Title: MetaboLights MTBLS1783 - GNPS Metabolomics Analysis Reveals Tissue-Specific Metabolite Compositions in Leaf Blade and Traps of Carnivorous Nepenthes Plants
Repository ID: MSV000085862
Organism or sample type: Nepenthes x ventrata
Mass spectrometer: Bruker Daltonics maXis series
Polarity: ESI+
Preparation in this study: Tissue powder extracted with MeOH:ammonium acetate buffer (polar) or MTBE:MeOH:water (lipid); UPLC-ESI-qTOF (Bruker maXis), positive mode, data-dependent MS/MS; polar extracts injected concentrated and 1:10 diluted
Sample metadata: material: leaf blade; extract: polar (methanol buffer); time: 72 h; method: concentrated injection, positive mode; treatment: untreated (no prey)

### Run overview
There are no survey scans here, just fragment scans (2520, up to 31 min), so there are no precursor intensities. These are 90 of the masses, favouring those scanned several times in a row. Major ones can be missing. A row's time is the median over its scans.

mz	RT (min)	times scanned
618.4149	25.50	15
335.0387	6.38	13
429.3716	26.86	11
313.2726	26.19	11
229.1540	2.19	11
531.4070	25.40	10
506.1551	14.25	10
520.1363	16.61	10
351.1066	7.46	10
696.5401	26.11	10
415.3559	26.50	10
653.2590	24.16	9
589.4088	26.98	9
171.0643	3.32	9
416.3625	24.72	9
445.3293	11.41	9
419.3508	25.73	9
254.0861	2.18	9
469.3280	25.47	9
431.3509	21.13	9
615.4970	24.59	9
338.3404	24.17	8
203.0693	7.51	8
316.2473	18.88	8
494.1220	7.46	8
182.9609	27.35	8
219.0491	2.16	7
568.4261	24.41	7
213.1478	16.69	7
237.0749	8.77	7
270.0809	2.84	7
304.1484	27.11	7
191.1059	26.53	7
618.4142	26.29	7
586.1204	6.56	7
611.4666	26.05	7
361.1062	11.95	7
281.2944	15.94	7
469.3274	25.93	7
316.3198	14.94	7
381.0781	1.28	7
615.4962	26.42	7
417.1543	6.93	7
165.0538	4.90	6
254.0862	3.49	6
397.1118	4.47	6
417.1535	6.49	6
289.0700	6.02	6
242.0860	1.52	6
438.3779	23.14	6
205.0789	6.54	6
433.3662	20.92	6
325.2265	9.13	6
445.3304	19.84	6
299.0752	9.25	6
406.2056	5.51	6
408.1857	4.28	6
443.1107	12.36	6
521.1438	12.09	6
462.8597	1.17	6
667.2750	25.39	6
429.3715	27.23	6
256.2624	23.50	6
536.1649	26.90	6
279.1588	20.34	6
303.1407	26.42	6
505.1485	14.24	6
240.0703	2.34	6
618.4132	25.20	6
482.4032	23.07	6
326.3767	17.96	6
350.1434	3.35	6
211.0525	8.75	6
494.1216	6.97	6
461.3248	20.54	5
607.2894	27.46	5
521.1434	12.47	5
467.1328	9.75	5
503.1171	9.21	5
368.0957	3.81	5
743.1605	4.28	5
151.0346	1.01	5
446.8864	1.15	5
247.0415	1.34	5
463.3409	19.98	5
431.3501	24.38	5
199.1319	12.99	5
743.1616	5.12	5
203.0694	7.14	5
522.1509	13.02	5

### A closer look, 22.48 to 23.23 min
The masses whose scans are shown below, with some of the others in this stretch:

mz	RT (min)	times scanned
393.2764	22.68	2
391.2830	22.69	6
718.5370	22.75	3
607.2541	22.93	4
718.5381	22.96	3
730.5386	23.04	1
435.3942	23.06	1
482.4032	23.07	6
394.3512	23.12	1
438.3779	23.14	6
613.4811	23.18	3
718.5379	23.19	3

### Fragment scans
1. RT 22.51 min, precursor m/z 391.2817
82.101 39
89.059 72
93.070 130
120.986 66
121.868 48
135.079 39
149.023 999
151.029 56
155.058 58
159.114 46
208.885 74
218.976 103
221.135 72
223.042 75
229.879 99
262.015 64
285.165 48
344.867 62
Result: C24H39O4+; most likely C24H38O4 as [M+H]+. No structure assigned. Likely class: Benzene and substituted derivatives.
Peak assignments: m/z 93.070 C7H9+; m/z 149.023 C8H5O3+

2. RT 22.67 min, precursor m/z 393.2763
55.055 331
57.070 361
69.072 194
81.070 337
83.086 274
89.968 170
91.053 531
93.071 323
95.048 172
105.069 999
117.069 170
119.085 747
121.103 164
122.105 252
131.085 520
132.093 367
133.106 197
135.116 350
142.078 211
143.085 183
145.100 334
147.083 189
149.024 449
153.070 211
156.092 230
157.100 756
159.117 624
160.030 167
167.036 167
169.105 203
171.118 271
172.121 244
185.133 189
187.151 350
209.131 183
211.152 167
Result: Tentative composition C27H37O2+. A better scan would help confirm this.
Chance of each structure for C27H36O2 [M+H]+: 3-hydroxy-10'-apo-alpha-carotenal, CC(C=CC=O)=CC=CC=C(C)C=CC=C(C)C=CC1C(C)=CC(O)CC1(C)C: 30%; not listed: 70%
Peak assignments: m/z 57.070 C4H9+; m/z 81.070 C6H9+; m/z 83.086 C6H11+; m/z 91.053 C7H7+; m/z 93.071 C7H9+; m/z 95.048 C6H7O+; m/z 105.069 C8H9+; m/z 117.069 C9H9+; m/z 119.085 C9H11+; m/z 131.085 C10H11+; m/z 132.093 C10H12+•; m/z 135.116 C10H15+; m/z 142.078 C11H10+•; m/z 143.085 C11H11+; m/z 145.100 C11H13+; m/z 153.070 C12H9+; m/z 156.092 C12H12+•; m/z 157.100 C12H13+; m/z 159.117 C12H15+; m/z 185.133 C14H17+; m/z 209.131 C16H17+ loss of C11H20O2

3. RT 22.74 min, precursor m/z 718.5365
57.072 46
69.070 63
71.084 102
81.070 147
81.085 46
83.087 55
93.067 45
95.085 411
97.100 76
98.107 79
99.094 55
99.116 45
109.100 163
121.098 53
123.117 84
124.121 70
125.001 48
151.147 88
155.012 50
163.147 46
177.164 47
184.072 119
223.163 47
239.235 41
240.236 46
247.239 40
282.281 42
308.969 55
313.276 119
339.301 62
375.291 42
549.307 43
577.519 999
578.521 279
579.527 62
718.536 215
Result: Ion formula C39H77NO8P+; adduct and structure open. Likely class: Glycerophospholipids.
Peak assignments: m/z 69.070 C5H9+; m/z 71.084 C5H11+; m/z 81.070 C6H9+; m/z 83.087 C6H11+; m/z 95.085 C7H11+; m/z 97.100 C7H13+; m/z 99.116 C7H15+; m/z 109.100 C8H13+; m/z 123.117 C9H15+; m/z 125.001 C2H6O4P+; m/z 151.147 C11H19+; m/z 163.147 C12H19+; m/z 177.164 C13H21+; m/z 184.072 C5H15NO4P+; m/z 239.235 C16H31O+; m/z 313.276 C22H35N+•; m/z 577.519 C37H69O4+ loss of C2H8NO4P; m/z 718.536 precursor

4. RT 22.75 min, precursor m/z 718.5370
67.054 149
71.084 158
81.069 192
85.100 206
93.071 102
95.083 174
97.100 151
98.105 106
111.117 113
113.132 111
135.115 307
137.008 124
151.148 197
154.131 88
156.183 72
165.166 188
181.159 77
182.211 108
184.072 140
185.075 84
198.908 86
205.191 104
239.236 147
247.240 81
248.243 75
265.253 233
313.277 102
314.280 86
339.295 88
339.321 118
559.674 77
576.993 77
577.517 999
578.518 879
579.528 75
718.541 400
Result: Ion formula C39H77NO8P+; adduct and structure open. Likely class: Glycerophospholipids.
Peak assignments: m/z 67.054 C5H7+; m/z 81.069 C6H9+; m/z 85.100 C6H13+; m/z 93.071 C7H9+; m/z 97.100 C7H13+; m/z 111.117 C8H15+; m/z 113.132 C8H17+; m/z 135.115 C10H15+; m/z 151.148 C11H19+; m/z 181.159 C12H21O+; m/z 184.072 C5H15NO4P+; m/z 239.236 C16H31O+; m/z 247.240 C18H31+; m/z 265.253 C18H33O+; m/z 313.277 C22H35N+•; m/z 577.517 C37H69O4+ loss of C2H8NO4P; m/z 718.541 precursor

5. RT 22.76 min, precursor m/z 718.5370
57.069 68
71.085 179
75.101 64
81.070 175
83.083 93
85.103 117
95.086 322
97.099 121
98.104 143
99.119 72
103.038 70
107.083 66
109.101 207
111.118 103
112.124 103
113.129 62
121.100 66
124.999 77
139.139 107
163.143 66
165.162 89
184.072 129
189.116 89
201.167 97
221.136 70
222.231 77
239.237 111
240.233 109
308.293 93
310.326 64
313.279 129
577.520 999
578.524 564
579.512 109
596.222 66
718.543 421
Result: Ion formula C39H77NO8P+; adduct and structure open. Likely class: Glycerophospholipids.
Peak assignments: m/z 57.069 C4H9+; m/z 71.085 C5H11+; m/z 81.070 C6H9+; m/z 95.086 C7H11+; m/z 103.038 C4H7O3+; m/z 109.101 C8H13+; m/z 111.118 C8H15+; m/z 121.100 C9H13+; m/z 124.999 C2H6O4P+; m/z 184.072 C5H15NO4P+; m/z 239.237 C16H31O+; m/z 240.233 C15H30NO+; m/z 308.293 C20H38NO+; m/z 577.520 C37H69O4+ loss of C2H8NO4P; m/z 578.524 C33H73NO4P+ loss of C6H4O4; m/z 579.512 C33H72O5P+ loss of C6H5NO3; m/z 718.543 precursor

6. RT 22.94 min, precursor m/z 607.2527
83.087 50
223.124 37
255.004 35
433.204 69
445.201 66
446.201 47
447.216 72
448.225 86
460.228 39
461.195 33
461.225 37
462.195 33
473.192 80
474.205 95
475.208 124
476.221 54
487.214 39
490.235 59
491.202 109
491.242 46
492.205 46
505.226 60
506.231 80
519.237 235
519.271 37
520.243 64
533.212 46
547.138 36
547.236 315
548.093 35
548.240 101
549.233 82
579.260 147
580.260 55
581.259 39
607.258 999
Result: Tentative composition C35H35N4O6+.
Peak assignments: m/z 223.124 C15H15N2+; m/z 445.201 C29H25N4O+ loss of C6H10O5; m/z 460.228 C32H30NO2+ loss of C3H5N3O4; m/z 461.195 C29H25N4O2+ loss of C6H10O4; m/z 462.195 C33H24N3+; m/z 476.221 C32H30NO3+ loss of C3H5N3O3; m/z 487.214 C31H27N4O2+ loss of C4H8O4; m/z 491.202 C27H29N3O6+•; m/z 505.226 C31H29N4O3+ loss of C4H6O3; m/z 506.231 C33H32NO4+ loss of C2H3N3O2; m/z 519.237 C32H31N4O3+ loss of C3H4O3; m/z 519.271 C33H35N4O2+ loss of C2O4; m/z 547.236 C33H31N4O4+ loss of C2H4O2; m/z 549.233 C34H33N2O5+ loss of CH2N2O; m/z 579.260 C34H35N4O5+ loss of CO; m/z 607.258 precursor

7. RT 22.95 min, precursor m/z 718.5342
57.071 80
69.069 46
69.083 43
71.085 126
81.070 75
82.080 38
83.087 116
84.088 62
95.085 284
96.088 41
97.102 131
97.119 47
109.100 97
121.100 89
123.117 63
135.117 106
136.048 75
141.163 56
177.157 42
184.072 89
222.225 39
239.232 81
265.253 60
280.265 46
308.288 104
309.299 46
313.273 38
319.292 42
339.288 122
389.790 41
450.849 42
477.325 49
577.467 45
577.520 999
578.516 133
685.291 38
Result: Ion formula C39H77NO8P+; adduct and structure open. Likely class: Glycerophospholipids.
Peak assignments: m/z 69.069 C5H9+; m/z 71.085 C5H11+; m/z 81.070 C6H9+; m/z 95.085 C7H11+; m/z 97.102 C7H13+; m/z 109.100 C8H13+; m/z 121.100 C9H13+; m/z 123.117 C9H15+; m/z 135.117 C10H15+; m/z 141.163 C10H21+; m/z 184.072 C5H15NO4P+; m/z 265.253 C18H33O+; m/z 280.265 C18H34NO+; m/z 339.288 C21H39O3+; m/z 577.520 C37H69O4+ loss of C2H8NO4P

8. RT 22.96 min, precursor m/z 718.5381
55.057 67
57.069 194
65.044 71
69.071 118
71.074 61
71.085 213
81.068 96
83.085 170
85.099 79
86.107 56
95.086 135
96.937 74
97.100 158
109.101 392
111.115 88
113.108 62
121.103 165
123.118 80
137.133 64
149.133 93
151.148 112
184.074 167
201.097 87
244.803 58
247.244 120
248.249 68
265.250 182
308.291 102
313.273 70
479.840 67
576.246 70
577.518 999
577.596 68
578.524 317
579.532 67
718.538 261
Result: Ion formula C39H77NO8P+; adduct and structure open. Likely class: Glycerophospholipids.
Peak assignments: m/z 57.069 C4H9+; m/z 69.071 C5H9+; m/z 71.085 C5H11+; m/z 81.068 C6H9+; m/z 83.085 C6H11+; m/z 95.086 C7H11+; m/z 97.100 C7H13+; m/z 109.101 C8H13+; m/z 123.118 C9H15+; m/z 137.133 C10H17+; m/z 149.133 C11H17+; m/z 151.148 C11H19+; m/z 313.273 C19H37O3+; m/z 577.518 C37H69O4+ loss of C2H8NO4P; m/z 579.532 C37H71O4+ loss of C2H6NO4P; m/z 718.538 precursor

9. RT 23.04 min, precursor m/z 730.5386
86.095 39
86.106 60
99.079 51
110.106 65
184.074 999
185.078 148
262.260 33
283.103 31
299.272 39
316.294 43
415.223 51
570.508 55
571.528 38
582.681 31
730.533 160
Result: Lipid: PC 32:2 (C40H76NO8P, [M+H]+).
Peak assignments: m/z 99.079 C6H11O+; m/z 184.074 C5H15NO4P+; m/z 415.223 C21H36O6P+; m/z 570.508 C34H68NO5+ loss of C6H9O3P; m/z 730.533 precursor

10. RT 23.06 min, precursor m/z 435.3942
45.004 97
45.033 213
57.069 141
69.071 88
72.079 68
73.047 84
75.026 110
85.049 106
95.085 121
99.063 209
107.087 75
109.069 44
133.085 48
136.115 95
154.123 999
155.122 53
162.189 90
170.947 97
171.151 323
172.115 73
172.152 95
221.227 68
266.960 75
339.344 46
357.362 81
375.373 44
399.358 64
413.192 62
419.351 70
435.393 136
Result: Tentative composition C27H51N2O2+. A better scan would help confirm this.
Peak assignments: m/z 45.033 C2H5O+; m/z 57.069 C4H9+; m/z 72.079 C4H10N+; m/z 95.085 C7H11+; m/z 154.123 C9H16NO+; m/z 221.227 C16H29+; m/z 375.373 C25H47N2+ loss of C2H4O2; m/z 435.393 precursor

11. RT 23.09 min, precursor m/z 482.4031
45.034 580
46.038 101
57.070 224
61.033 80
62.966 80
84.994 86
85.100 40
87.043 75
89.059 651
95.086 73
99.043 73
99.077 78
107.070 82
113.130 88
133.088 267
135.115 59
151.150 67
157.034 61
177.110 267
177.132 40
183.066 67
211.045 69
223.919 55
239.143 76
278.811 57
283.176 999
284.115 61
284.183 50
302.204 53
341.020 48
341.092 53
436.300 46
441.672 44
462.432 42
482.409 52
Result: Tentative composition C25H56NO7+. Likely class: Organooxygen compounds.
Peak assignments: m/z 45.034 C2H5O+; m/z 57.070 C4H9+; m/z 87.043 C4H7O2+; m/z 95.086 C7H11+; m/z 99.043 C5H7O2+; m/z 107.070 C4H11O3+; m/z 283.176 C12H27O7+ loss of C13H29N; m/z 482.409 precursor

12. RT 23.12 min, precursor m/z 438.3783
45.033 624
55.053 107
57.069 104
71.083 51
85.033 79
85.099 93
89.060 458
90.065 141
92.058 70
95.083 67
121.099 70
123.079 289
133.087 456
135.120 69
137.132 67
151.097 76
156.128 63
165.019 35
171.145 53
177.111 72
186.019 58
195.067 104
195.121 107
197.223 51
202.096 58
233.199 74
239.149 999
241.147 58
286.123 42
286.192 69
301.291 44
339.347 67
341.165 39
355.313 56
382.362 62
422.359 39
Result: Tentative composition C23H52NO6+.
Chance of each structure for C23H48O6 [M+NH4]+: 2-[2-[2-[2-(2-tridecoxyethoxy)ethoxy]ethoxy]ethoxy]ethanol, CCCCCCCCCCCCCOCCOCCOCCOCCOCCO: 38%; not listed: 62%
Peak assignments: m/z 45.033 C2H5O+; m/z 55.053 C4H7+; m/z 57.069 C4H9+; m/z 123.079 C8H11O+; m/z 137.132 C10H17+; m/z 151.097 C6H15O4+; m/z 195.121 C8H19O5+; m/z 239.149 C10H23O6+ loss of C13H29N

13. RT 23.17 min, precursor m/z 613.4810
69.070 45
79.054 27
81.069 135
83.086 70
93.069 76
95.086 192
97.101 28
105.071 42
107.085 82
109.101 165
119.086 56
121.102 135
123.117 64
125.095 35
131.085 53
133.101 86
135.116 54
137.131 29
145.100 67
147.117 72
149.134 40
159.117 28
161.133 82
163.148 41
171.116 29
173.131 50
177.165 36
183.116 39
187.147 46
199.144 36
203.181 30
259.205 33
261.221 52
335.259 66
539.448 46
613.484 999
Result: C39H65O5+; most likely C39H64O5 as [M+H]+. No structure assigned. Likely class: Glycerolipids.
Peak assignments: m/z 69.070 C5H9+; m/z 79.054 C6H7+; m/z 81.069 C6H9+; m/z 83.086 C6H11+; m/z 93.069 C7H9+; m/z 95.086 C7H11+; m/z 97.101 C7H13+; m/z 107.085 C8H11+; m/z 109.101 C8H13+; m/z 119.086 C9H11+; m/z 121.102 C9H13+; m/z 123.117 C9H15+; m/z 125.095 C8H13O+; m/z 131.085 C10H11+; m/z 133.101 C10H13+; m/z 135.116 C10H15+; m/z 137.131 C10H17+; m/z 145.100 C11H13+; m/z 147.117 C11H15+; m/z 159.117 C12H15+; m/z 161.133 C12H17+; m/z 163.148 C12H19+; m/z 171.116 C13H15+; m/z 173.131 C13H17+; m/z 183.116 C14H15+; m/z 187.147 C14H19+; m/z 259.205 C18H27O+; m/z 261.221 C18H29O+; m/z 335.259 C21H35O3+; m/z 539.448 C36H59O3+ loss of C3H6O2; m/z 613.484 precursor

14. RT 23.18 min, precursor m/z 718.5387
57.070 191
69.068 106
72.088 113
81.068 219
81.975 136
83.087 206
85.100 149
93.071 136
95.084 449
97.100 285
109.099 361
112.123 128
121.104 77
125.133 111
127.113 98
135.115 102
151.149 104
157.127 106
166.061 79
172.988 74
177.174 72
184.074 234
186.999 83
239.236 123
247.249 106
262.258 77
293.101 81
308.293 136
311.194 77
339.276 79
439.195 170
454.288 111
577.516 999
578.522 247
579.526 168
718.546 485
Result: Ion formula C39H77NO8P+; adduct and structure open. Likely class: Glycerophospholipids.
Peak assignments: m/z 57.070 C4H9+; m/z 69.068 C5H9+; m/z 85.100 C6H13+; m/z 93.071 C7H9+; m/z 95.084 C7H11+; m/z 97.100 C7H13+; m/z 125.133 C9H17+; m/z 151.149 C11H19+; m/z 166.061 C5H13NO3P+; m/z 186.999 C3H8O7P+; m/z 239.236 C16H31O+; m/z 308.293 C20H38NO+; m/z 577.516 C37H69O4+ loss of C2H8NO4P

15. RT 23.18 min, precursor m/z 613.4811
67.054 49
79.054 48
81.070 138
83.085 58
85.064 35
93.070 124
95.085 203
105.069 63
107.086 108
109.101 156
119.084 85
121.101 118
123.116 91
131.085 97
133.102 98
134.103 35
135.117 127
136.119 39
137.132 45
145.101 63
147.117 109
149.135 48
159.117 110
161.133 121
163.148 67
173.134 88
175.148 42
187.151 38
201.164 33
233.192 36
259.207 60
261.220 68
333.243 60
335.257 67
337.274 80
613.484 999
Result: C39H65O5+; most likely C39H64O5 as [M+H]+. No structure assigned. Likely class: Glycerolipids.
Peak assignments: m/z 67.054 C5H7+; m/z 79.054 C6H7+; m/z 81.070 C6H9+; m/z 83.085 C6H11+; m/z 85.064 C5H9O+; m/z 93.070 C7H9+; m/z 95.085 C7H11+; m/z 105.069 C8H9+; m/z 107.086 C8H11+; m/z 109.101 C8H13+; m/z 119.084 C9H11+; m/z 121.101 C9H13+; m/z 123.116 C9H15+; m/z 131.085 C10H11+; m/z 133.102 C10H13+; m/z 135.117 C10H15+; m/z 137.132 C10H17+; m/z 145.101 C11H13+; m/z 147.117 C11H15+; m/z 159.117 C12H15+; m/z 161.133 C12H17+; m/z 163.148 C12H19+; m/z 175.148 C13H19+; m/z 201.164 C15H21+; m/z 259.207 C18H27O+; m/z 261.220 C18H29O+; m/z 333.243 C21H33O3+; m/z 335.257 C21H35O3+; m/z 337.274 C21H37O3+; m/z 613.484 precursor

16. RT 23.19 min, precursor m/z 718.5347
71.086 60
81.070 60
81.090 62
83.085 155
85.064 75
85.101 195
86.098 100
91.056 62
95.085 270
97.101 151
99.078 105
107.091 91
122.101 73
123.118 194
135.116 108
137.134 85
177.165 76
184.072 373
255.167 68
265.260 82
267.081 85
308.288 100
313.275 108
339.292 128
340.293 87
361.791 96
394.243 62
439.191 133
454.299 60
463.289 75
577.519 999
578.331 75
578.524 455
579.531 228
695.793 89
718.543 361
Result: Ion formula C39H77NO8P+; adduct and structure open. Likely class: Glycerophospholipids.
Peak assignments: m/z 71.086 C5H11+; m/z 81.070 C6H9+; m/z 83.085 C6H11+; m/z 85.064 C5H9O+; m/z 85.101 C6H13+; m/z 95.085 C7H11+; m/z 97.101 C7H13+; m/z 123.118 C9H15+; m/z 135.116 C10H15+; m/z 184.072 C5H15NO4P+; m/z 313.275 C19H37O3+; m/z 339.292 C24H37N+•; m/z 577.519 C37H69O4+ loss of C2H8NO4P; m/z 579.531 C37H71O4+ loss of C2H6NO4P; m/z 718.543 precursor

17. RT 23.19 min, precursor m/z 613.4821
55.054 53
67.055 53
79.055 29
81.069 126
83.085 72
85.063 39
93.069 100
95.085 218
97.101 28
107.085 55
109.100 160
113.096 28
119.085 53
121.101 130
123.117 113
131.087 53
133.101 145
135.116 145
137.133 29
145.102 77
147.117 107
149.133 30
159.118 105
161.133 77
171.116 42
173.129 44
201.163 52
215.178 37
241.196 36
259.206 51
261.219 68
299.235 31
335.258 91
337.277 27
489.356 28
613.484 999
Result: C39H65O5+; most likely C39H64O5 as [M+H]+. No structure assigned. Likely class: Glycerolipids.
Peak assignments: m/z 55.054 C4H7+; m/z 67.055 C5H7+; m/z 79.055 C6H7+; m/z 81.069 C6H9+; m/z 83.085 C6H11+; m/z 93.069 C7H9+; m/z 95.085 C7H11+; m/z 97.101 C7H13+; m/z 107.085 C8H11+; m/z 109.100 C8H13+; m/z 113.096 C7H13O+; m/z 119.085 C9H11+; m/z 121.101 C9H13+; m/z 123.117 C9H15+; m/z 133.101 C10H13+; m/z 135.116 C10H15+; m/z 137.133 C10H17+; m/z 147.117 C11H15+; m/z 149.133 C11H17+; m/z 159.118 C12H15+; m/z 161.133 C12H17+; m/z 171.116 C13H15+; m/z 201.163 C15H21+; m/z 215.178 C16H23+; m/z 241.196 C18H25+; m/z 259.206 C18H27O+; m/z 261.219 C18H29O+; m/z 299.235 C21H31O+; m/z 335.258 C21H35O3+; m/z 489.356 C30H49O5+ loss of C9H16; m/z 613.484 precursor

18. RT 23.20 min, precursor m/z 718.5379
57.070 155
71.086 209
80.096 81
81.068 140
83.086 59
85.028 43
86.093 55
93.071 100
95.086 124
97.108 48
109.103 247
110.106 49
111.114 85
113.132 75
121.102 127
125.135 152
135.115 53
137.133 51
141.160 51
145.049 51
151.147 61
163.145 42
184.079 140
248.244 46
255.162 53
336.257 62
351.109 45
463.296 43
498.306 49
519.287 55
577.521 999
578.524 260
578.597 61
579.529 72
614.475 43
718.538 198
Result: Ion formula C39H77NO8P+; adduct and structure open. Likely class: Glycerophospholipids.
Peak assignments: m/z 57.070 C4H9+; m/z 71.086 C5H11+; m/z 81.068 C6H9+; m/z 83.086 C6H11+; m/z 85.028 C4H5O2+; m/z 95.086 C7H11+; m/z 113.132 C8H17+; m/z 121.102 C9H13+; m/z 137.133 C10H17+; m/z 145.049 C6H9O4+; m/z 151.147 C11H19+; m/z 577.521 C37H69O4+ loss of C2H8NO4P; m/z 718.538 precursor

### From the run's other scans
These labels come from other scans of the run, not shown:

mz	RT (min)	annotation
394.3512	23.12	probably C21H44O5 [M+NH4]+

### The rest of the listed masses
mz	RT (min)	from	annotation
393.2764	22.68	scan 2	tentatively C27H37O2+
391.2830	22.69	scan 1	probably C24H38O4 [M+H]+
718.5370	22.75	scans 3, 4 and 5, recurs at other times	C39H77NO8P+ (perhaps background, or a peak's tail)
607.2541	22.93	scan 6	tentatively C35H35N4O6+
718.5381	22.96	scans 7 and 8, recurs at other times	C39H77NO8P+ (perhaps background, or a peak's tail)
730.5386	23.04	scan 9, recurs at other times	PC 32:2, C40H76NO8P [M+H]+ (perhaps background, or a peak's tail)
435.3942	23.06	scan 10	tentatively C27H51N2O2+
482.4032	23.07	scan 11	tentatively C25H56NO7+
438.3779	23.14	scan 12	tentatively C23H52NO6+
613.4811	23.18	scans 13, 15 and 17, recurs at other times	probably C39H64O5 [M+H]+ (perhaps background, or a peak's tail)
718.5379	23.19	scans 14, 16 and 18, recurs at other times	C39H77NO8P+ (perhaps background, or a peak's tail)